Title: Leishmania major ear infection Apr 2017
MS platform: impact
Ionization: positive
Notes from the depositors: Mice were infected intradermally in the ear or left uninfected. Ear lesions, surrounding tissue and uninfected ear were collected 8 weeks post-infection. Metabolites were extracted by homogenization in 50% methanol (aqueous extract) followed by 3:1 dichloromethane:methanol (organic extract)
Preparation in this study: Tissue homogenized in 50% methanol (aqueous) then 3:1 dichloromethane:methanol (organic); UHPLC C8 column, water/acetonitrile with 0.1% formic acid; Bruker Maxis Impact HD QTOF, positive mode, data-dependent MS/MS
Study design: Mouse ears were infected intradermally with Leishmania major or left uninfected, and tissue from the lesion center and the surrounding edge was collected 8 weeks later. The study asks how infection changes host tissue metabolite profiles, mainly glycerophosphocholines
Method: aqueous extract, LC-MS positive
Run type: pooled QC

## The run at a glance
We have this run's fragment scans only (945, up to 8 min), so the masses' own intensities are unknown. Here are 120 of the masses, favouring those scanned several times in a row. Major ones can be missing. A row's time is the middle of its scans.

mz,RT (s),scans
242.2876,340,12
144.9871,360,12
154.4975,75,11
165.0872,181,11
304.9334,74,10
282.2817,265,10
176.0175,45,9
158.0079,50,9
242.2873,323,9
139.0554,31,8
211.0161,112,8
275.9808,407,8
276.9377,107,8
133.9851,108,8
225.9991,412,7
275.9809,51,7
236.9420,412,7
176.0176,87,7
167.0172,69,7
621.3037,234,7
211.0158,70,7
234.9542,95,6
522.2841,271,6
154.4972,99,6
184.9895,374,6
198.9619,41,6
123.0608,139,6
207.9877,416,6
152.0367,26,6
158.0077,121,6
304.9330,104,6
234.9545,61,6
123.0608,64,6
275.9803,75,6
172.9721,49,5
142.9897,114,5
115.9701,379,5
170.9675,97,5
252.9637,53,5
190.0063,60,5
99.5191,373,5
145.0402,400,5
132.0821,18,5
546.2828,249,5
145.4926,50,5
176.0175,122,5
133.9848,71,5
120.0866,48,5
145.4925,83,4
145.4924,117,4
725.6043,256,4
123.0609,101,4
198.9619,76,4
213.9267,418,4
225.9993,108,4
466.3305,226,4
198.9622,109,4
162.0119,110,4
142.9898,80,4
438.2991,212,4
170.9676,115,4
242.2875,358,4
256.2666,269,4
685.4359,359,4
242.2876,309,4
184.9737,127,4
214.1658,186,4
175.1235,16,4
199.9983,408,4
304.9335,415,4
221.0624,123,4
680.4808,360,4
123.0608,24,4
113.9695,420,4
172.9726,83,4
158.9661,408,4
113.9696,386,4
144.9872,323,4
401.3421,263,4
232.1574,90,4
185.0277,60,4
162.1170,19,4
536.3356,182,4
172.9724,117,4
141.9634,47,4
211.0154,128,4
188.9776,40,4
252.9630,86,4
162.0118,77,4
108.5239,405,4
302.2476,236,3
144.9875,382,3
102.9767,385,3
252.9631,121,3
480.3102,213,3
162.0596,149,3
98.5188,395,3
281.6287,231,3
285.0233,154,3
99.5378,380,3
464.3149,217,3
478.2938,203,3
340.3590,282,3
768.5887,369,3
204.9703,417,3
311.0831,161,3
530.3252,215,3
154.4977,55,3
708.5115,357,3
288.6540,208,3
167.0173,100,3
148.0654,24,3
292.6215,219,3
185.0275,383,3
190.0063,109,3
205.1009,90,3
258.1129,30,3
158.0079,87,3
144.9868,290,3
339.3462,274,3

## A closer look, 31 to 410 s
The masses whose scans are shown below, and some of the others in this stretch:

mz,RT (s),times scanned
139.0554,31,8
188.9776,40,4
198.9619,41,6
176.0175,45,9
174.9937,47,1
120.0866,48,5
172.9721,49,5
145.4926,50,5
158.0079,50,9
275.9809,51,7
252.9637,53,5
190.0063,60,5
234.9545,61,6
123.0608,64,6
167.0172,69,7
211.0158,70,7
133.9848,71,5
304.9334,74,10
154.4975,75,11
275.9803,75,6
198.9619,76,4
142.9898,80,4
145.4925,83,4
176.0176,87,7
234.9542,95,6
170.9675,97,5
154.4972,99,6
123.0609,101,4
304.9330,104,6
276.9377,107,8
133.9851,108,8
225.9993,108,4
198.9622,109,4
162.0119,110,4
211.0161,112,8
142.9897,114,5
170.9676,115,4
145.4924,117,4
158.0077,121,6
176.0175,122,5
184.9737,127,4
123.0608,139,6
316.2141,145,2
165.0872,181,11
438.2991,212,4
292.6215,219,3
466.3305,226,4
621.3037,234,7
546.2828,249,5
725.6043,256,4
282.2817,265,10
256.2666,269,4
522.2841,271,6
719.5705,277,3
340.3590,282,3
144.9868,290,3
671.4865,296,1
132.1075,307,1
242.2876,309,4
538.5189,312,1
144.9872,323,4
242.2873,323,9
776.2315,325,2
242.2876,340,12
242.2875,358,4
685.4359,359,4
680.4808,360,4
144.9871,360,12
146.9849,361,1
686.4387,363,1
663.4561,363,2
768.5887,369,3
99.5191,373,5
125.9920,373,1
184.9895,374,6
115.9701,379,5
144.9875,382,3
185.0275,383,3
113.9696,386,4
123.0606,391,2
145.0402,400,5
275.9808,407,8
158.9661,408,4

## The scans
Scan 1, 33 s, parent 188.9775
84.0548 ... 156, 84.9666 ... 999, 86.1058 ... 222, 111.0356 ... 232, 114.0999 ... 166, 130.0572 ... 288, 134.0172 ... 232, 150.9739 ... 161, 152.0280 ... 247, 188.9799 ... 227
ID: No confident match or formula.

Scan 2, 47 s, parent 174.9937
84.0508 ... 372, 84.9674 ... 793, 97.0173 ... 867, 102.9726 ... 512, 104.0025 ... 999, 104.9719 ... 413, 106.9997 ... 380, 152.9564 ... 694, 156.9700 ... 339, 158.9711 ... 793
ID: Unassigned.

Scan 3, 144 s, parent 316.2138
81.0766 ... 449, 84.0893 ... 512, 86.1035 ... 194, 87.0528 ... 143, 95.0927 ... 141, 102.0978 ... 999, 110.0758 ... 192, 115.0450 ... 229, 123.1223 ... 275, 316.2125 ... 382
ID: Not annotated.

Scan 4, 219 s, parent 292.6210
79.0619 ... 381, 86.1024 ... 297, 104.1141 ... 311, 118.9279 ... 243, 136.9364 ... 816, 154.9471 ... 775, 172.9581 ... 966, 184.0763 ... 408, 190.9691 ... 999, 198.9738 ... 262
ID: Unknown.

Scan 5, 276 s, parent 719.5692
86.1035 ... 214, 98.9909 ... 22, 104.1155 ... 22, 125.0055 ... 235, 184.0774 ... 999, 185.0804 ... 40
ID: C39H80N2O7P+; most likely C39H79N2O7P as [M+H]+. No structure assigned.
Peak formulas, by exact mass: 184.0774 C12H10NO+

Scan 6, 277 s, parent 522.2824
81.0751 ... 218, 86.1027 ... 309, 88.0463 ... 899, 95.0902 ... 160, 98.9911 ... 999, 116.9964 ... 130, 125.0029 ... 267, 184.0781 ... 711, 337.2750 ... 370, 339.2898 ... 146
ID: Ion formula probably C24H45NO9P+. Much of the strong signal is not assigned to this ion.

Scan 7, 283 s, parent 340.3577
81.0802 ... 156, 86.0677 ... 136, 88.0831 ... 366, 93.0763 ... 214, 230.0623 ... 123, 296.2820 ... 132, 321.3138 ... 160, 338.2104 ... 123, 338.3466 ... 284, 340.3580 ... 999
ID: Ion formula probably C22H46NO+. This spectrum alone may not be enough to confirm it. Much of the strong signal is not assigned to this ion.

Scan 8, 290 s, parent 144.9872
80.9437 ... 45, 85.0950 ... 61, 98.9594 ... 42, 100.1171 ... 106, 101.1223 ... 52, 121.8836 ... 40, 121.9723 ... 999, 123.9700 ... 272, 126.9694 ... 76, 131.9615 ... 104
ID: Reads as inorganic or metal-containing ion.

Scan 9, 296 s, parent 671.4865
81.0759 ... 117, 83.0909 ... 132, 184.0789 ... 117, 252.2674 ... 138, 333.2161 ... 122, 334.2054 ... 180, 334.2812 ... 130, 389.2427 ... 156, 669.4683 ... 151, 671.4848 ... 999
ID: Ion formula probably C39H68NaO7+. Another ion of the same compound would help confirm this.

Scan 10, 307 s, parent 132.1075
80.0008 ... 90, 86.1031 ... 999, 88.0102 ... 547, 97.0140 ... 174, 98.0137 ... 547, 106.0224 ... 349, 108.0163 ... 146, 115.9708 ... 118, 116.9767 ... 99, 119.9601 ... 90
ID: Losses from the precursor: CH2O2 to 86.1031.

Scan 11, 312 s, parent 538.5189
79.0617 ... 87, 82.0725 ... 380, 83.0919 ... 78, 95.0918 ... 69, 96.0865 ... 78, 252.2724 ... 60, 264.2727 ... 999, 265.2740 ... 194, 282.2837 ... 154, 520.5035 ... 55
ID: Cer 18:1;O2/16:0, C34H67NO3, [M+H]+; ceramide by its class-specific fragments.

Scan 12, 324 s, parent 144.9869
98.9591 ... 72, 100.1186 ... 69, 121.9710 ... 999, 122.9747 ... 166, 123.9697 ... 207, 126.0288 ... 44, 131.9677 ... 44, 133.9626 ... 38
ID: Reads as inorganic or metal-containing ion.

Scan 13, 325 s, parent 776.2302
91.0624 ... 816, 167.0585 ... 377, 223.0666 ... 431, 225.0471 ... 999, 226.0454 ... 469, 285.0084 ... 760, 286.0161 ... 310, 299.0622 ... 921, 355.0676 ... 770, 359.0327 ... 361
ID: Reads as siloxane background ion.

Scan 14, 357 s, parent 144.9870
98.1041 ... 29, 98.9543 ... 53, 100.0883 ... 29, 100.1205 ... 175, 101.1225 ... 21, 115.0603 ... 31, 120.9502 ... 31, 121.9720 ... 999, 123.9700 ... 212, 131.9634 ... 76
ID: Reads as inorganic or metal-containing ion.

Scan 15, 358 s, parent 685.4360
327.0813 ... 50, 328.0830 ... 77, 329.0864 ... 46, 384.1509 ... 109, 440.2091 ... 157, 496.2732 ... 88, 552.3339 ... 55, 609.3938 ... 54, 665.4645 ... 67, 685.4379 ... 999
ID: The ion is C42H63NaO4P+. Another ion of the same compound would help confirm this.

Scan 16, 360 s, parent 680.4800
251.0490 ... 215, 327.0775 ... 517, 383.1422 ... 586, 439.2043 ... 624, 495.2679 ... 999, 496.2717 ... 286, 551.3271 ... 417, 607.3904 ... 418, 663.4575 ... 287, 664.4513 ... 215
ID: The ion is C42H67NO4P+. Class: Organic phosphoric acids and derivatives.
Peak formulas, by exact mass: 664.4513 C41H63NO4P+ | 663.4575 C42H64O4P+ | 607.3904 C38H56O4P+ | 551.3271 C34H48O4P+ | 495.2679 C30H40O4P+ | 439.2043 C26H32O4P+ | 383.1422 C22H24O4P+ | 327.0775 C18H16O4P+

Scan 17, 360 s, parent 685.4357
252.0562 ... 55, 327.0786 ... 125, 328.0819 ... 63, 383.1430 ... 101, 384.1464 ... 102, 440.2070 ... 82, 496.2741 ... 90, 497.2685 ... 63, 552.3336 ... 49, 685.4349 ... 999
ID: Ion formula probably C42H63NaO4P+.

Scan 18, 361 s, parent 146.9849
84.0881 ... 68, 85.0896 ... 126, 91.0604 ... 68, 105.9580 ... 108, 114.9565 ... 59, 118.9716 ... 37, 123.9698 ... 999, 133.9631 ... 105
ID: Reads as inorganic or metal-containing ion.

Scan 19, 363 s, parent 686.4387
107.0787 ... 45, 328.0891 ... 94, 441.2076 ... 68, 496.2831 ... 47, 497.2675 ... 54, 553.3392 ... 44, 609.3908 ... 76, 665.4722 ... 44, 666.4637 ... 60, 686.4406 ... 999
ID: Ion formula probably C36H65NO9P+. A better scan would help confirm this.

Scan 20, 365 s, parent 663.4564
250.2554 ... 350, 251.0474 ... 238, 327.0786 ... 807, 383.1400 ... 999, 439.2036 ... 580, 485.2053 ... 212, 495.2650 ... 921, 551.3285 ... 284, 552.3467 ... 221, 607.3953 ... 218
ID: The ion is C42H64O4P+. Class: Organic phosphoric acids and derivatives.
Peak formulas, by exact mass: 607.3953 C38H56O4P+ | 551.3285 C34H48O4P+ | 495.2650 C30H40O4P+ | 439.2036 C26H32O4P+ | 383.1400 C22H24O4P+ | 327.0786 C18H16O4P+ | 251.0474 C12H12O4P+
Structure candidates for C42H63O4P [M+H]+, most likely first: Tris(2,4-di-tert-butylphenyl)phosphate, CC(C)(C)c1ccc(OP(=O)(Oc2ccc(C(C)(C)C)cc2C(C)(C)C)Oc2ccc(C(C)(C)C)cc2C(C)(C)C)c(C(C)(C)C)c1, p=0.14 | not listed, p=0.86

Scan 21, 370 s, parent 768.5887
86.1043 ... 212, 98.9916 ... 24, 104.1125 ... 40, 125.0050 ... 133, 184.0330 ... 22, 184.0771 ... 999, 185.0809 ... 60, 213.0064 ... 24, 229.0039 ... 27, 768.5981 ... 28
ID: Likely the lipid PC O-36:4 (C44H82NO7P, [M+H]+).
Peak formulas, by exact mass: 768.5981 C44H83NO7P+ (precursor) | 184.0771 C12H10NO+

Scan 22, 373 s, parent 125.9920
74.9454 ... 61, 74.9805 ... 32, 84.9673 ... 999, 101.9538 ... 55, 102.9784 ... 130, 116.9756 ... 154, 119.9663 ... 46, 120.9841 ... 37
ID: Reads as inorganic or metal-containing ion.

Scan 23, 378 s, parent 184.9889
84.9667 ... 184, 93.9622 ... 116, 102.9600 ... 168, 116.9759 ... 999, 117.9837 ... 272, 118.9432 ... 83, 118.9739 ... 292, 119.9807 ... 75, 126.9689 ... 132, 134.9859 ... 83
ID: Reads as inorganic or metal-containing ion. A better scan would help confirm this.

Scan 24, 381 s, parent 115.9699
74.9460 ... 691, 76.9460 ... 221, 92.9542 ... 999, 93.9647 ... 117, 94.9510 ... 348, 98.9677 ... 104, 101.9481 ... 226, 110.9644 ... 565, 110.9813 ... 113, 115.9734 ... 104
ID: Reads as inorganic or metal-containing ion.

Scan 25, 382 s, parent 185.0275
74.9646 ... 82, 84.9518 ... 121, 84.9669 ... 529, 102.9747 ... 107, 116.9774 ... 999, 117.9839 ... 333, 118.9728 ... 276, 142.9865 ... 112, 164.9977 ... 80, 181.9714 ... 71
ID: Reads as inorganic or metal-containing ion. A better scan would help confirm this.

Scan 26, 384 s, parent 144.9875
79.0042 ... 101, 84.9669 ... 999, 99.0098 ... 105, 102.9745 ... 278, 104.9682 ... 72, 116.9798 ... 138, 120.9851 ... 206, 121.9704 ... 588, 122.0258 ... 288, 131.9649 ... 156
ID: Reads as inorganic or metal-containing ion.

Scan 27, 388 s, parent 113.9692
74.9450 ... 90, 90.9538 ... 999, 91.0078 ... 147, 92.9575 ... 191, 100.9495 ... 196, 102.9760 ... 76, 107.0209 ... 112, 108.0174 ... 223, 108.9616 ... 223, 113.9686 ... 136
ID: Reads as inorganic or metal-containing ion. A better scan would help confirm this.

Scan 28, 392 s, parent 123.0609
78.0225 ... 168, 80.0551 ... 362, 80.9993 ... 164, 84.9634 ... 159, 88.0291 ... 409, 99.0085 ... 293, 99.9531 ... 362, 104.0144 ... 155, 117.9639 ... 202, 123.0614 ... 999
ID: Losses from the precursor: HNCO to 80.0551.

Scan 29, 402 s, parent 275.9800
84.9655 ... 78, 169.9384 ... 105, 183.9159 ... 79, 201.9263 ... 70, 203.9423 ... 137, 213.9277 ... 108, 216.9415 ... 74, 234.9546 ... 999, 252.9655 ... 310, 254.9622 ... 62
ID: Reads as inorganic or metal-containing ion. A better scan would help confirm this.

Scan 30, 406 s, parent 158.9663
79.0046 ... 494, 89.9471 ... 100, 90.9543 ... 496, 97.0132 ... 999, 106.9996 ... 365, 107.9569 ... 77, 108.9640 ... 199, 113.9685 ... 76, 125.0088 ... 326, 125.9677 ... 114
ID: Reads as salt cluster ion.

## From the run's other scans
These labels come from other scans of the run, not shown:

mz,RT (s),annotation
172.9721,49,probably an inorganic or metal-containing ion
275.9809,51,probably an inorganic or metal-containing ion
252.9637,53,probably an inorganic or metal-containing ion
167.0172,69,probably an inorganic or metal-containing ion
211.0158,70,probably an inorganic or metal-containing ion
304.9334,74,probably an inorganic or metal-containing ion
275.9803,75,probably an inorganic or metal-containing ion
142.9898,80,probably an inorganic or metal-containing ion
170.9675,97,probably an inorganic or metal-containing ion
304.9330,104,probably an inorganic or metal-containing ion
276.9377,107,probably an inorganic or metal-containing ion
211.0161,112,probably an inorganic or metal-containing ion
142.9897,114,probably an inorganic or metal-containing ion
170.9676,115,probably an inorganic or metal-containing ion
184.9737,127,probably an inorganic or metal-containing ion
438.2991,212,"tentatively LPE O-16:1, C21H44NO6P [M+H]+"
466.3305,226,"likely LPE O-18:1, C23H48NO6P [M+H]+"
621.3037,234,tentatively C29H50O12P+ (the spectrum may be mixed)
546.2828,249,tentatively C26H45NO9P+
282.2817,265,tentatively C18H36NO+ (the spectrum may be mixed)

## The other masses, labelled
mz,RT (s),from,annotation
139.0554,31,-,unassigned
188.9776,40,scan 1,unassigned
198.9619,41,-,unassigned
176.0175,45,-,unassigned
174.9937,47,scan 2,unassigned
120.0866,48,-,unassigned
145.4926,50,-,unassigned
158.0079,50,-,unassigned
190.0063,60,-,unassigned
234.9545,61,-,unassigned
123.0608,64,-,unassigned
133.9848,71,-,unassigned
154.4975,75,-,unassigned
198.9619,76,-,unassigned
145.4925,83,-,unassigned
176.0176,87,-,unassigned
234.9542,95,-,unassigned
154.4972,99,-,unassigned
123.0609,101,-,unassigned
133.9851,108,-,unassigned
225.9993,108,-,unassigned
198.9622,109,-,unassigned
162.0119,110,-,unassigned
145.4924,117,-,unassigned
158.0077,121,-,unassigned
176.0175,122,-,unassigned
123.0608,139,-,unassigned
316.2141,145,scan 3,unassigned
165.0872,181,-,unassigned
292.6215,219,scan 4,unassigned
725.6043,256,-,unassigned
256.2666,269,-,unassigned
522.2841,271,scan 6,tentatively C24H45NO9P+ (the spectrum may be mixed)
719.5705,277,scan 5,probably C39H79N2O7P [M+H]+
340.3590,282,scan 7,tentatively C22H46NO+ (the spectrum may be mixed)
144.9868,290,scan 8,probably an inorganic or metal-containing ion
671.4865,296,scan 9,tentatively C39H68NaO7+
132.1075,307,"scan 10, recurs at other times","unassigned (perhaps background, or a peak's tail)"
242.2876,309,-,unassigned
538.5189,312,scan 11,"Cer 18:1;O2/16:0, C34H67NO3 [M+H]+"
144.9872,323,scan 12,probably an inorganic or metal-containing ion
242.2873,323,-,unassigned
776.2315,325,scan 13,probably a siloxane background ion
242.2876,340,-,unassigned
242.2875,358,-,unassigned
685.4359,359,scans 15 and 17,probably C42H63NaO4P+
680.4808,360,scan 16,C42H67NO4P+
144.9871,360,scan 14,probably an inorganic or metal-containing ion
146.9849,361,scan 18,probably an inorganic or metal-containing ion
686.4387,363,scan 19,tentatively C36H65NO9P+
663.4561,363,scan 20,C42H64O4P+
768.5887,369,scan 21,"likely PC O-36:4, C44H82NO7P [M+H]+"
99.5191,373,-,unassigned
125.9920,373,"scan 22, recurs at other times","probably an inorganic or metal-containing ion (perhaps background, or a peak's tail)"
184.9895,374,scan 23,probably an inorganic or metal-containing ion
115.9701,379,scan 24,probably an inorganic or metal-containing ion
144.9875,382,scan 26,probably an inorganic or metal-containing ion
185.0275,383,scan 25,probably an inorganic or metal-containing ion
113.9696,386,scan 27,probably an inorganic or metal-containing ion
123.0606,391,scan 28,unassigned
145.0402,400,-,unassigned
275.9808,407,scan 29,probably an inorganic or metal-containing ion
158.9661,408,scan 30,probably a salt cluster ion